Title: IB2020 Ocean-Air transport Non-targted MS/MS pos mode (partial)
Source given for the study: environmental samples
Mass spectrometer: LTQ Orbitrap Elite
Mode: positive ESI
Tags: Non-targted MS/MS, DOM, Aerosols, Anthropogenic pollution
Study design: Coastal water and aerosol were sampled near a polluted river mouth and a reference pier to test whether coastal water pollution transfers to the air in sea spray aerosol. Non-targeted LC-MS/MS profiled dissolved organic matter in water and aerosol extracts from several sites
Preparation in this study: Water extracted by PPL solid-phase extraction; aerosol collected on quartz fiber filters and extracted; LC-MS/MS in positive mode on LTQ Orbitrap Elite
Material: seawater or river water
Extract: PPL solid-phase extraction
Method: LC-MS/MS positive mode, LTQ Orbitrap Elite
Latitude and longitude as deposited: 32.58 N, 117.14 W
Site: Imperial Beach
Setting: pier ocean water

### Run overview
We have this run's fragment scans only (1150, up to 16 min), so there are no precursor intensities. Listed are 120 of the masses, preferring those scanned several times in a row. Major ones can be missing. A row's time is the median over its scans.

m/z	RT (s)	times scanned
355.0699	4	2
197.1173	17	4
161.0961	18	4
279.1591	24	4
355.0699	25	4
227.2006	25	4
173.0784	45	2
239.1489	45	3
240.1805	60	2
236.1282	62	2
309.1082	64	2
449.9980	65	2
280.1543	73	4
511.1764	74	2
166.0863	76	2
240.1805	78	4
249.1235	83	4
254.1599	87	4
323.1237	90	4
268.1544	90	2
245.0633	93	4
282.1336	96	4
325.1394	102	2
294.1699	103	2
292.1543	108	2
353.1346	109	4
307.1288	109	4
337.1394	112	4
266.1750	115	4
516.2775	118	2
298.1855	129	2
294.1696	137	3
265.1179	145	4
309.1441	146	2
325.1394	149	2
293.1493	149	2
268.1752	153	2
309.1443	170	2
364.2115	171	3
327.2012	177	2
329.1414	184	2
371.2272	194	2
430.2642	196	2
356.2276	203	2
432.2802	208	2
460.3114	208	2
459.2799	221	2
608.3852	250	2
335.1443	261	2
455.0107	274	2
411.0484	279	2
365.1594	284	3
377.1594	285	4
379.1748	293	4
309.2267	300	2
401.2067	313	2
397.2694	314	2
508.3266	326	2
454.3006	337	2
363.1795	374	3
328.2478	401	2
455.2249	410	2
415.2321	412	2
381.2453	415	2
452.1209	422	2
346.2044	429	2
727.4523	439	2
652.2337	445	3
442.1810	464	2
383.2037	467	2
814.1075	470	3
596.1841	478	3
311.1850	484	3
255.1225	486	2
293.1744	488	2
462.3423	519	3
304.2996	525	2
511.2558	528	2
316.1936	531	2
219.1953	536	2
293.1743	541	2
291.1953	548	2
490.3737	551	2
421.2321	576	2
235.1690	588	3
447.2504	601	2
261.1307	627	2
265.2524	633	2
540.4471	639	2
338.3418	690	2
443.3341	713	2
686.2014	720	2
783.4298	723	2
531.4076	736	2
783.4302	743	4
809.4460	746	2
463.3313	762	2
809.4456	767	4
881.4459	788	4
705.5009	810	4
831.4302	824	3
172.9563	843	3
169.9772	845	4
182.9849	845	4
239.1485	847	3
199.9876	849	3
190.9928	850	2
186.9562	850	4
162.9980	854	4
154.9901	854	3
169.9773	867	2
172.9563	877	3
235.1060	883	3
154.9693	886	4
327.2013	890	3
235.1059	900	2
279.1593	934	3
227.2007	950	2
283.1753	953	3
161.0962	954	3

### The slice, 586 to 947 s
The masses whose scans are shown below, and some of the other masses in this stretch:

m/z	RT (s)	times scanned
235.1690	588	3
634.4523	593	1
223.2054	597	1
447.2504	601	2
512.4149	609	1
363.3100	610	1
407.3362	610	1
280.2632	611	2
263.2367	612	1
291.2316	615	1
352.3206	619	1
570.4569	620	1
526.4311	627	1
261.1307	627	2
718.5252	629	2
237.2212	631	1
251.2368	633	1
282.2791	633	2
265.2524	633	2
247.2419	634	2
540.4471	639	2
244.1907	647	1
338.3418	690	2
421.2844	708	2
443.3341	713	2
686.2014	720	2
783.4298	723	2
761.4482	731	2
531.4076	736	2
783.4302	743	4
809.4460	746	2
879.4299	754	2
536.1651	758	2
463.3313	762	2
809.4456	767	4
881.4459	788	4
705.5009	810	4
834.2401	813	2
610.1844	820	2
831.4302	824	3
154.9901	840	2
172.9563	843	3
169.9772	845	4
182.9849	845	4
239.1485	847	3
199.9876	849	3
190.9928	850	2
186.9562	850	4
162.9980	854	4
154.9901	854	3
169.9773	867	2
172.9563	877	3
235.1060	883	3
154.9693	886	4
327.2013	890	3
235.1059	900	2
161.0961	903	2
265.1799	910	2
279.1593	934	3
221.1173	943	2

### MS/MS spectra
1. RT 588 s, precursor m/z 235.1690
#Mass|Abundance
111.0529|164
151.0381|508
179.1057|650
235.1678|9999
Ion formula probably C15H23O2+.

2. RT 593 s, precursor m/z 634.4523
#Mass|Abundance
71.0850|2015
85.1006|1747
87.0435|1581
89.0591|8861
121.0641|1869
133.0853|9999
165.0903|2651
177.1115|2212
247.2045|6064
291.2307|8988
C33H60O10, seen as [M+NH4]+. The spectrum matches Nonoxynol-9, CCCCCCCCCc1ccc(OCCOCCOCCOCCOCCOCCOCCOCCOCCO)cc1 (MSI level 2). Belongs to Benzenoids / Phenol ethers.
Annotated peaks: 291.2307 = C19H31O2+; 247.2045 = C17H27O+; 177.1115 = C8H17O4+; 165.0903 = C10H13O2+; 133.0853 = C6H13O3+; 121.0641 = C8H9O+; 89.0591 = C4H9O2+; 87.0435 = C4H7O2+; 85.1006 = C6H13+; 71.0850 = C5H11+

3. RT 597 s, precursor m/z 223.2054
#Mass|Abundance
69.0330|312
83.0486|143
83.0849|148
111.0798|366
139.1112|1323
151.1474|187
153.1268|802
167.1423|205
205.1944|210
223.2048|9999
C15H27O+; most likely C15H26O as [M+H]+. No structure assigned. Estimated probability 0.99.
Annotated peaks: 223.2048 = precursor; 205.1944 = C15H25+ (loss of H2O); 167.1423 = C11H19O+ (loss of C4H8); 153.1268 = C10H17O+ (loss of C5H10); 151.1474 = C11H19+ (loss of C4H8O); 139.1112 = C9H15O+ (loss of C6H12); 111.0798 = C7H11O+ (loss of C8H16); 83.0849 = C6H11+ (loss of C9H16O); 83.0486 = C5H7O+ (loss of C10H20); 69.0330 = C4H5O+ (loss of C11H22)

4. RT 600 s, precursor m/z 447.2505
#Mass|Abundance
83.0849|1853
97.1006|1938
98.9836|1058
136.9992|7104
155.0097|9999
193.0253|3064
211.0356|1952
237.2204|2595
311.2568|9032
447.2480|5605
Ion formula probably C22H40O7P+. Estimated probability 0.78. Class: Glycerophospholipids.
Annotated peaks: 447.2480 = precursor; 311.2568 = C19H35O3+ (loss of C3H5O4P); 237.2204 = C16H29O+; 211.0356 = C6H12O6P+; 193.0253 = C6H10O5P+; 155.0097 = C3H8O5P+; 136.9992 = C3H6O4P+; 98.9836 = H4O4P+; 97.1006 = C7H13+; 83.0849 = C6H11+

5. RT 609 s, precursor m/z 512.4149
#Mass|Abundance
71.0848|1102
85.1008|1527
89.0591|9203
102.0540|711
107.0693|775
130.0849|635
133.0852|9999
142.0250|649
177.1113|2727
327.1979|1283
The ion is C26H58NO8+. Estimated probability 0.99. Class: Organooxygen compounds.
Annotated peaks: 177.1113 = C8H17O4+; 133.0852 = C6H13O3+; 107.0693 = C4H11O3+; 89.0591 = C4H9O2+; 85.1008 = C6H13+; 71.0848 = C5H11+

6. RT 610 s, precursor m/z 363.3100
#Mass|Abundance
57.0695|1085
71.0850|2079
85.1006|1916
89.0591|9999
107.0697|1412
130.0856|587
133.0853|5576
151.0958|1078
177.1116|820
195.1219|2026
Level 2: 3,6,9,12-Tetraoxatetracosan-1-ol | C20H42O5 | [M+H]+ | CCCCCCCCCCCCOCCOCCOCCOCCO The spectrum does not place double bonds or branches.
Annotated peaks: 195.1219 = C8H19O5+ (loss of C12H24); 151.0958 = C6H15O4+; 107.0697 = C4H11O3+; 85.1006 = C6H13+; 71.0850 = C5H11+; 57.0695 = C4H9+

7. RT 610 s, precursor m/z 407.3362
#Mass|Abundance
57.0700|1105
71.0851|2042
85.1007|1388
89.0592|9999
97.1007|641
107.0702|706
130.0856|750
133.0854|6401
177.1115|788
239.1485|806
Formula C22H46O6, ion [M+H]+. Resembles Laureth-5 (CCCCCCCCCCCCOCCOCCOCCOCCOCCO) but not peak for peak; possibly an isomer. Chain isomers are possible. (Organooxygen compounds).
Annotated peaks: 239.1485 = C10H23O6+ (loss of C12H24); 97.1007 = C7H13+; 85.1007 = C6H13+; 71.0851 = C5H11+; 57.0700 = C4H9+

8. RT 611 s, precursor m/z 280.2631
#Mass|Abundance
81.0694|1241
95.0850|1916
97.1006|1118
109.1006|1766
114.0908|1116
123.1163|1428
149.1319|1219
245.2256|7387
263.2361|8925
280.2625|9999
Likely the lipid FA 18:2 amide (C18H33NO, [M+H]+). Estimated probability 0.71.
Annotated peaks: 280.2625 = precursor; 263.2361 = C18H31O+ (loss of NH3); 245.2256 = C18H29+ (loss of H2O + NH3); 149.1319 = C11H17+ (loss of C7H17NO); 123.1163 = C9H15+ (loss of C9H19NO); 114.0908 = C6H12NO+ (loss of C12H22); 109.1006 = C8H13+ (loss of C10H21NO); 97.1006 = C7H13+ (loss of C11H21NO); 95.0850 = C7H11+ (loss of C11H23NO); 81.0694 = C6H9+ (loss of C12H25NO)

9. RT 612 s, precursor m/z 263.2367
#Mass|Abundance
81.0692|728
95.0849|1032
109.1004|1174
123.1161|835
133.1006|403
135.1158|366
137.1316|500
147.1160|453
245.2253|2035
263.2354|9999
Elutes with scan 8, and together they fit one molecule, C18H33NO, as [M+H]+ there and [M+H-NH3]+ here. So this ion is probably C18H31O+.
Annotated peaks: 263.2354 = precursor; 245.2253 = C18H29+ (loss of H2O); 147.1160 = C11H15+ (loss of C7H16O); 137.1316 = C10H17+ (loss of C8H14O); 135.1158 = C10H15+ (loss of C8H16O); 133.1006 = C10H13+ (loss of C8H18O); 123.1161 = C9H15+ (loss of C9H16O); 109.1004 = C8H13+ (loss of C10H18O); 95.0849 = C7H11+ (loss of C11H20O); 81.0692 = C6H9+ (loss of C12H22O)

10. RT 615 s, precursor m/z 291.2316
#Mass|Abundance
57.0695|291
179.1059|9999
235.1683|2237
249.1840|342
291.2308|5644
C19H31O2+; most likely C19H30O2 as [M+H]+. No structure assigned. Estimated probability 0.98.
Annotated peaks: 291.2308 = precursor; 235.1683 = C15H23O2+ (loss of C4H8); 179.1059 = C11H15O2+ (loss of C8H16)
Candidates for C19H30O2 [M+H]+, with the chance of each: 1-(3,5-ditert-butyl-4-hydroxyphenyl)pentan-1-one, CCCCC(=O)c1cc(C(C)(C)C)c(O)c(C(C)(C)C)c1, p=0.10; none of these, p=0.90

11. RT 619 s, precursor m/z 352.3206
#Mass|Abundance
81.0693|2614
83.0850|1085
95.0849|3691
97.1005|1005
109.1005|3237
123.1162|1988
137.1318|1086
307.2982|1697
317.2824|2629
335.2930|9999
The ion is C22H42NO2+. Estimated probability 0.99.
Annotated peaks: 335.2930 = C22H39O2+ (loss of NH3); 317.2824 = C22H37O+ (loss of H2O + NH3); 307.2982 = C21H39O+ (loss of CH3NO); 137.1318 = C10H17+; 123.1162 = C9H15+; 109.1005 = C8H13+; 97.1005 = C7H13+; 95.0849 = C7H11+; 83.0850 = C6H11+; 81.0693 = C6H9+

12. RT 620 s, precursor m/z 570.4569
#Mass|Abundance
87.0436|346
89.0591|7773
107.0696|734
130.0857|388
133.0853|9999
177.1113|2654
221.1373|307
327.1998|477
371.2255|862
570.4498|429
C29H64NO9+; most likely C29H60O9 as [M+NH4]+. No structure assigned. Estimated probability 0.95. Class: Organooxygen compounds.
Annotated peaks: 570.4498 = precursor; 371.2255 = C16H35O9+ (loss of C13H29N); 327.1998 = C14H31O8+; 177.1113 = C8H17O4+; 133.0853 = C6H13O3+; 107.0696 = C4H11O3+; 89.0591 = C4H9O2+
Candidates for C29H60O9 [M+NH4]+, with the chance of each: CCCCCCCCCCCC(C)OCCOCCOCCOCCOCCOCCOCCOCCO, p=0.26; CCCCCCCCCCCCCOCCOCCOCCOCCOCCOCCOCCOCCO, p=0.14; CCCCCCCCCCC(CC)OCCOCCOCCOCCOCCOCCOCCOCCO (in silico), p=0.04; CCCCCCC(CCCCCC)OCCOCCOCCOCCOCCOCCOCCOCCO (in silico), p=0.03; none of these, p=0.53

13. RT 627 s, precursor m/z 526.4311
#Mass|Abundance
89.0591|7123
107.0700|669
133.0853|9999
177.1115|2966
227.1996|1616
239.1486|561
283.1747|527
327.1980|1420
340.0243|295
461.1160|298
C27H60NO8+; most likely C27H56O8 as [M+NH4]+. No structure assigned. Estimated probability 0.97.
Annotated peaks: 283.1747 = C12H27O7+; 239.1486 = C10H23O6+; 227.1996 = C14H27O2+; 107.0700 = C4H11O3+
Candidates for C27H56O8 [M+NH4]+, with the chance of each: CCCCCCCCCCCCCOCCOCCOCCOCCOCCOCCOCCO, p=0.19; CCCCCCCCCCCC(C)OCCOCCOCCOCCOCCOCCOCCO (in silico), p=0.10; none of these, p=0.71

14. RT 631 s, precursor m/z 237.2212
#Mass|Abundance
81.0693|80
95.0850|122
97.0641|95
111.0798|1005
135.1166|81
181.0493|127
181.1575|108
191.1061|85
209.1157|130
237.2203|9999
The ion is C16H29O+. Possibly formed in the source. Estimated probability 1.00.
Annotated peaks: 237.2203 = precursor; 181.1575 = C12H21O+ (loss of C4H8); 135.1166 = C10H15+ (loss of C6H14O); 111.0798 = C7H11O+ (loss of C9H18); 97.0641 = C6H9O+ (loss of C10H20); 95.0850 = C7H11+ (loss of C9H18O); 81.0693 = C6H9+ (loss of C10H20O)

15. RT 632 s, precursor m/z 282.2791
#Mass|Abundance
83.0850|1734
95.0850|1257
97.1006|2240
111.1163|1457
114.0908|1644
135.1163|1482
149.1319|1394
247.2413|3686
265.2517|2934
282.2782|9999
A weak lead: FA 18:1 amide, C18H35NO, [M+H]+. Estimated probability 0.54.
Annotated peaks: 282.2782 = precursor; 265.2517 = C18H33O+ (loss of NH3); 247.2413 = C18H31+ (loss of H2O + NH3); 149.1319 = C11H17+; 135.1163 = C10H15+; 114.0908 = C6H12NO+ (loss of C12H24); 111.1163 = C8H15+ (loss of C10H21NO); 97.1006 = C7H13+ (loss of C11H23NO); 95.0850 = C7H11+ (loss of C11H25NO); 83.0850 = C6H11+ (loss of C12H25NO)

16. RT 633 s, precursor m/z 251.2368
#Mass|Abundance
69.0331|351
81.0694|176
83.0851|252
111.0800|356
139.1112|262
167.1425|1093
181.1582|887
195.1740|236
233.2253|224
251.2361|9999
The ion is C17H31O+. Estimated probability 0.99.
Annotated peaks: 251.2361 = precursor; 233.2253 = C17H29+ (loss of H2O); 195.1740 = C13H23O+ (loss of C4H8); 181.1582 = C12H21O+ (loss of C5H10); 167.1425 = C11H19O+ (loss of C6H12); 139.1112 = C9H15O+ (loss of C8H16); 111.0800 = C7H11O+ (loss of C10H20); 83.0851 = C6H11+ (loss of C11H20O); 81.0694 = C6H9+ (loss of C11H22O); 69.0331 = C4H5O+ (loss of C13H26)

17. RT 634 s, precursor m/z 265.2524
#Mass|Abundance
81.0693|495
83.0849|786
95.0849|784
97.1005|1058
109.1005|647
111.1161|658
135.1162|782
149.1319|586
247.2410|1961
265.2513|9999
Comes out with scan 15, and the two masses fit one molecule, C18H35NO, as [M+H]+ there and [M+H-NH3]+ here. The ion is then C18H33O+.
Annotated peaks: 265.2513 = precursor; 247.2410 = C18H31+ (loss of H2O); 149.1319 = C11H17+ (loss of C7H16O); 135.1162 = C10H15+ (loss of C8H18O); 111.1161 = C8H15+ (loss of C10H18O); 109.1005 = C8H13+ (loss of C10H20O); 97.1005 = C7H13+ (loss of C11H20O); 95.0849 = C7H11+ (loss of C11H22O); 83.0849 = C6H11+ (loss of C12H22O); 81.0693 = C6H9+ (loss of C12H24O)

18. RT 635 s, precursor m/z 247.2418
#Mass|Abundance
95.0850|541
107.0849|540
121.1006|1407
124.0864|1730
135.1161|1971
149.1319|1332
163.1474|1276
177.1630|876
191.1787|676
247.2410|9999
The ion is C18H31+. Estimated probability 1.00.
Annotated peaks: 247.2410 = precursor; 191.1787 = C14H23+ (loss of C4H8); 177.1630 = C13H21+ (loss of C5H10); 163.1474 = C12H19+ (loss of C6H12); 149.1319 = C11H17+ (loss of C7H14); 135.1161 = C10H15+ (loss of C8H16); 121.1006 = C9H13+ (loss of C9H18); 107.0849 = C8H11+ (loss of C10H20); 95.0850 = C7H11+ (loss of C11H20)

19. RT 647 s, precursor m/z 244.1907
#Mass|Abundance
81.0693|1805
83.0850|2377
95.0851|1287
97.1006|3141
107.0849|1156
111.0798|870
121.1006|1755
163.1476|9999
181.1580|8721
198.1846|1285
The ion is C13H26NO3+. Estimated probability 1.00.
Annotated peaks: 198.1846 = C12H24NO+ (loss of CH2O2); 181.1580 = C12H21O+ (loss of CH5NO2); 163.1476 = C12H19+; 121.1006 = C9H13+; 111.0798 = C7H11O+ (loss of C6H15NO2); 107.0849 = C8H11+; 97.1006 = C7H13+ (loss of C6H13NO3); 95.0851 = C7H11+ (loss of C6H15NO3); 83.0850 = C6H11+ (loss of C7H15NO3); 81.0693 = C6H9+ (loss of C7H17NO3)

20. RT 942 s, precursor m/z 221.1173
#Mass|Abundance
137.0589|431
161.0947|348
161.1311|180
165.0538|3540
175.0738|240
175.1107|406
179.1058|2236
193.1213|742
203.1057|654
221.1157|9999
The ion is C13H17O3+. Estimated probability 1.00.
Annotated peaks: 221.1157 = precursor; 203.1057 = C13H15O2+ (loss of H2O); 193.1213 = C12H17O2+ (loss of CO); 179.1058 = C11H15O2+ (loss of C2H2O); 175.1107 = C12H15O+ (loss of CH2O2); 175.0738 = C11H11O2+ (loss of C2H6O); 165.0538 = C9H9O3+ (loss of C4H8); 161.0947 = C11H13O+ (loss of C2H4O2); 137.0589 = C8H9O2+ (loss of C5H8O)

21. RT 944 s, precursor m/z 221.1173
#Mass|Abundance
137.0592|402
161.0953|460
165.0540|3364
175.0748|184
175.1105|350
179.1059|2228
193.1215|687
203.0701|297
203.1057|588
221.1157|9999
The ion is C13H17O3+. Estimated probability 1.00.
Annotated peaks: 221.1157 = precursor; 203.1057 = C13H15O2+ (loss of H2O); 193.1215 = C12H17O2+ (loss of CO); 179.1059 = C11H15O2+ (loss of C2H2O); 175.1105 = C12H15O+ (loss of CH2O2); 175.0748 = C11H11O2+ (loss of C2H6O); 165.0540 = C9H9O3+ (loss of C4H8); 161.0953 = C11H13O+ (loss of C2H4O2); 137.0592 = C8H9O2+ (loss of C5H8O)

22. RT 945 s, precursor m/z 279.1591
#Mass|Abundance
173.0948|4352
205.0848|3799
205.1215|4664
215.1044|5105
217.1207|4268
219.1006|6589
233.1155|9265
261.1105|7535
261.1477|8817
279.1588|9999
The ion is C16H23O4+. Estimated probability 0.98.
Annotated peaks: 279.1588 = precursor; 261.1477 = C16H21O3+ (loss of H2O); 233.1155 = C14H17O3+ (loss of C2H6O); 219.1006 = C13H15O3+ (loss of C3H8O); 217.1207 = C14H17O2+ (loss of C2H6O2); 205.1215 = C13H17O2+ (loss of C3H6O2); 205.0848 = C12H13O3+ (loss of C4H10O); 173.0948 = C12H13O+ (loss of C4H10O3)
Candidates for C16H22O4 [M+H]+, with the chance of each: Cc1c(CCCO)c(O)c(C)c2c1OC(=O)CC2(C)C, p=0.11; 3-(2-adamantylidene)-4-ethoxy-4-oxobutanoic acid, CCOC(=O)C(CC(=O)O)=C1C2CC3CC(C2)CC1C3, p=0.05; none of these, p=0.84

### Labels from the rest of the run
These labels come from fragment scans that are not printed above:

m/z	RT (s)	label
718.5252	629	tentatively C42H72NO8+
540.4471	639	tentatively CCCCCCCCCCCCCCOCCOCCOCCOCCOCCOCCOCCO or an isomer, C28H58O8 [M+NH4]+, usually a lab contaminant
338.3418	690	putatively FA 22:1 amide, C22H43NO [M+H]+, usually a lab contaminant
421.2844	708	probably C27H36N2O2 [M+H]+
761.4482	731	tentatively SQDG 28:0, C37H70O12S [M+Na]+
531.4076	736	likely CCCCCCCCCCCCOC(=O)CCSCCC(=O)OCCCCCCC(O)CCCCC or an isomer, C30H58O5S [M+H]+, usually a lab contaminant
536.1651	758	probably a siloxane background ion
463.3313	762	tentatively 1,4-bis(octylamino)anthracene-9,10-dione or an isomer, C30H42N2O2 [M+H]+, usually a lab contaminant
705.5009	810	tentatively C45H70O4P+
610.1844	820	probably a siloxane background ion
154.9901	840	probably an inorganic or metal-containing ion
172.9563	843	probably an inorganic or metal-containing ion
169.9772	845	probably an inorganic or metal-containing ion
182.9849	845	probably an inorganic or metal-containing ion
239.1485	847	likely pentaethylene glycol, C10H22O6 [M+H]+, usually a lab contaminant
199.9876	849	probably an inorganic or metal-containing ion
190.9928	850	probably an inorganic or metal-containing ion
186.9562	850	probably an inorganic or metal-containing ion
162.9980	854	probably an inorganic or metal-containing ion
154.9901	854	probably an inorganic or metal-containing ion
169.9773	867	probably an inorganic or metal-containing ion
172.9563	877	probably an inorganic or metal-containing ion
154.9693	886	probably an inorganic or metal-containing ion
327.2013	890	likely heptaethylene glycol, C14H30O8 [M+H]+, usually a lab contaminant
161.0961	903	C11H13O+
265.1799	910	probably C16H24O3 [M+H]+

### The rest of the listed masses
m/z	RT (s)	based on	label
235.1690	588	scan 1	tentatively C15H23O2+
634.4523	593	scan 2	putatively Nonoxynol-9, C33H60O10 [M+NH4]+, usually a lab contaminant
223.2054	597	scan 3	probably C15H26O [M+H]+
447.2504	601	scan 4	tentatively C22H40O7P+
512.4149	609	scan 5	C26H58NO8+
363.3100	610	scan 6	putatively 3,6,9,12-Tetraoxatetracosan-1-ol or an isomer, C20H42O5 [M+H]+, usually a lab contaminant
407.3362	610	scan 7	tentatively Laureth-5 or an isomer, C22H46O6 [M+H]+, usually a lab contaminant
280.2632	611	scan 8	likely FA 18:2 amide, C18H33NO [M+H]+
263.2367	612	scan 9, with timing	probably [M+H-NH3]+ of the molecule that gives 280.2632 (likely FA 18:2 amide)
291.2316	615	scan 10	probably C19H30O2 [M+H]+
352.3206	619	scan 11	C22H42NO2+
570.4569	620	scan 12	probably C29H60O9 [M+NH4]+
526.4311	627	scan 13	probably C27H56O8 [M+NH4]+
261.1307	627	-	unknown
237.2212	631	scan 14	C16H29O+
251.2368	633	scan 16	C17H31O+
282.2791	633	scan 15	tentatively FA 18:1 amide, C18H35NO [M+H]+, usually a lab contaminant
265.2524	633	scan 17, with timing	probably [M+H-NH3]+ of the molecule that gives 282.2791 (tentatively FA 18:1 amide), usually a lab contaminant
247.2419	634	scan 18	C18H31+
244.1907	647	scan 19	C13H26NO3+
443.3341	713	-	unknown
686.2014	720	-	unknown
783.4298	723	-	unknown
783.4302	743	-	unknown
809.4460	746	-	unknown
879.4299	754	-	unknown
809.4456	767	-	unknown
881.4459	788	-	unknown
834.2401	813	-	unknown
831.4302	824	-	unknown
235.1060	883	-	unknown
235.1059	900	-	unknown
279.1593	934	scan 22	C16H23O4+
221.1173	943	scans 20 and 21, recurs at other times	C13H17O3+ (perhaps background, or a peak's tail)

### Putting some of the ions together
- At 611 s, 2 masses probably come from one molecule, likely FA 18:2 amide (C18H33NO): 280.2632 [M+H]+ and 263.2367 [M+H-NH3]+.
- At 633 s, 2 masses probably come from one molecule, tentatively FA 18:1 amide (C18H35NO), usually a lab contaminant: 282.2791 [M+H]+ and 265.2524 [M+H-NH3]+.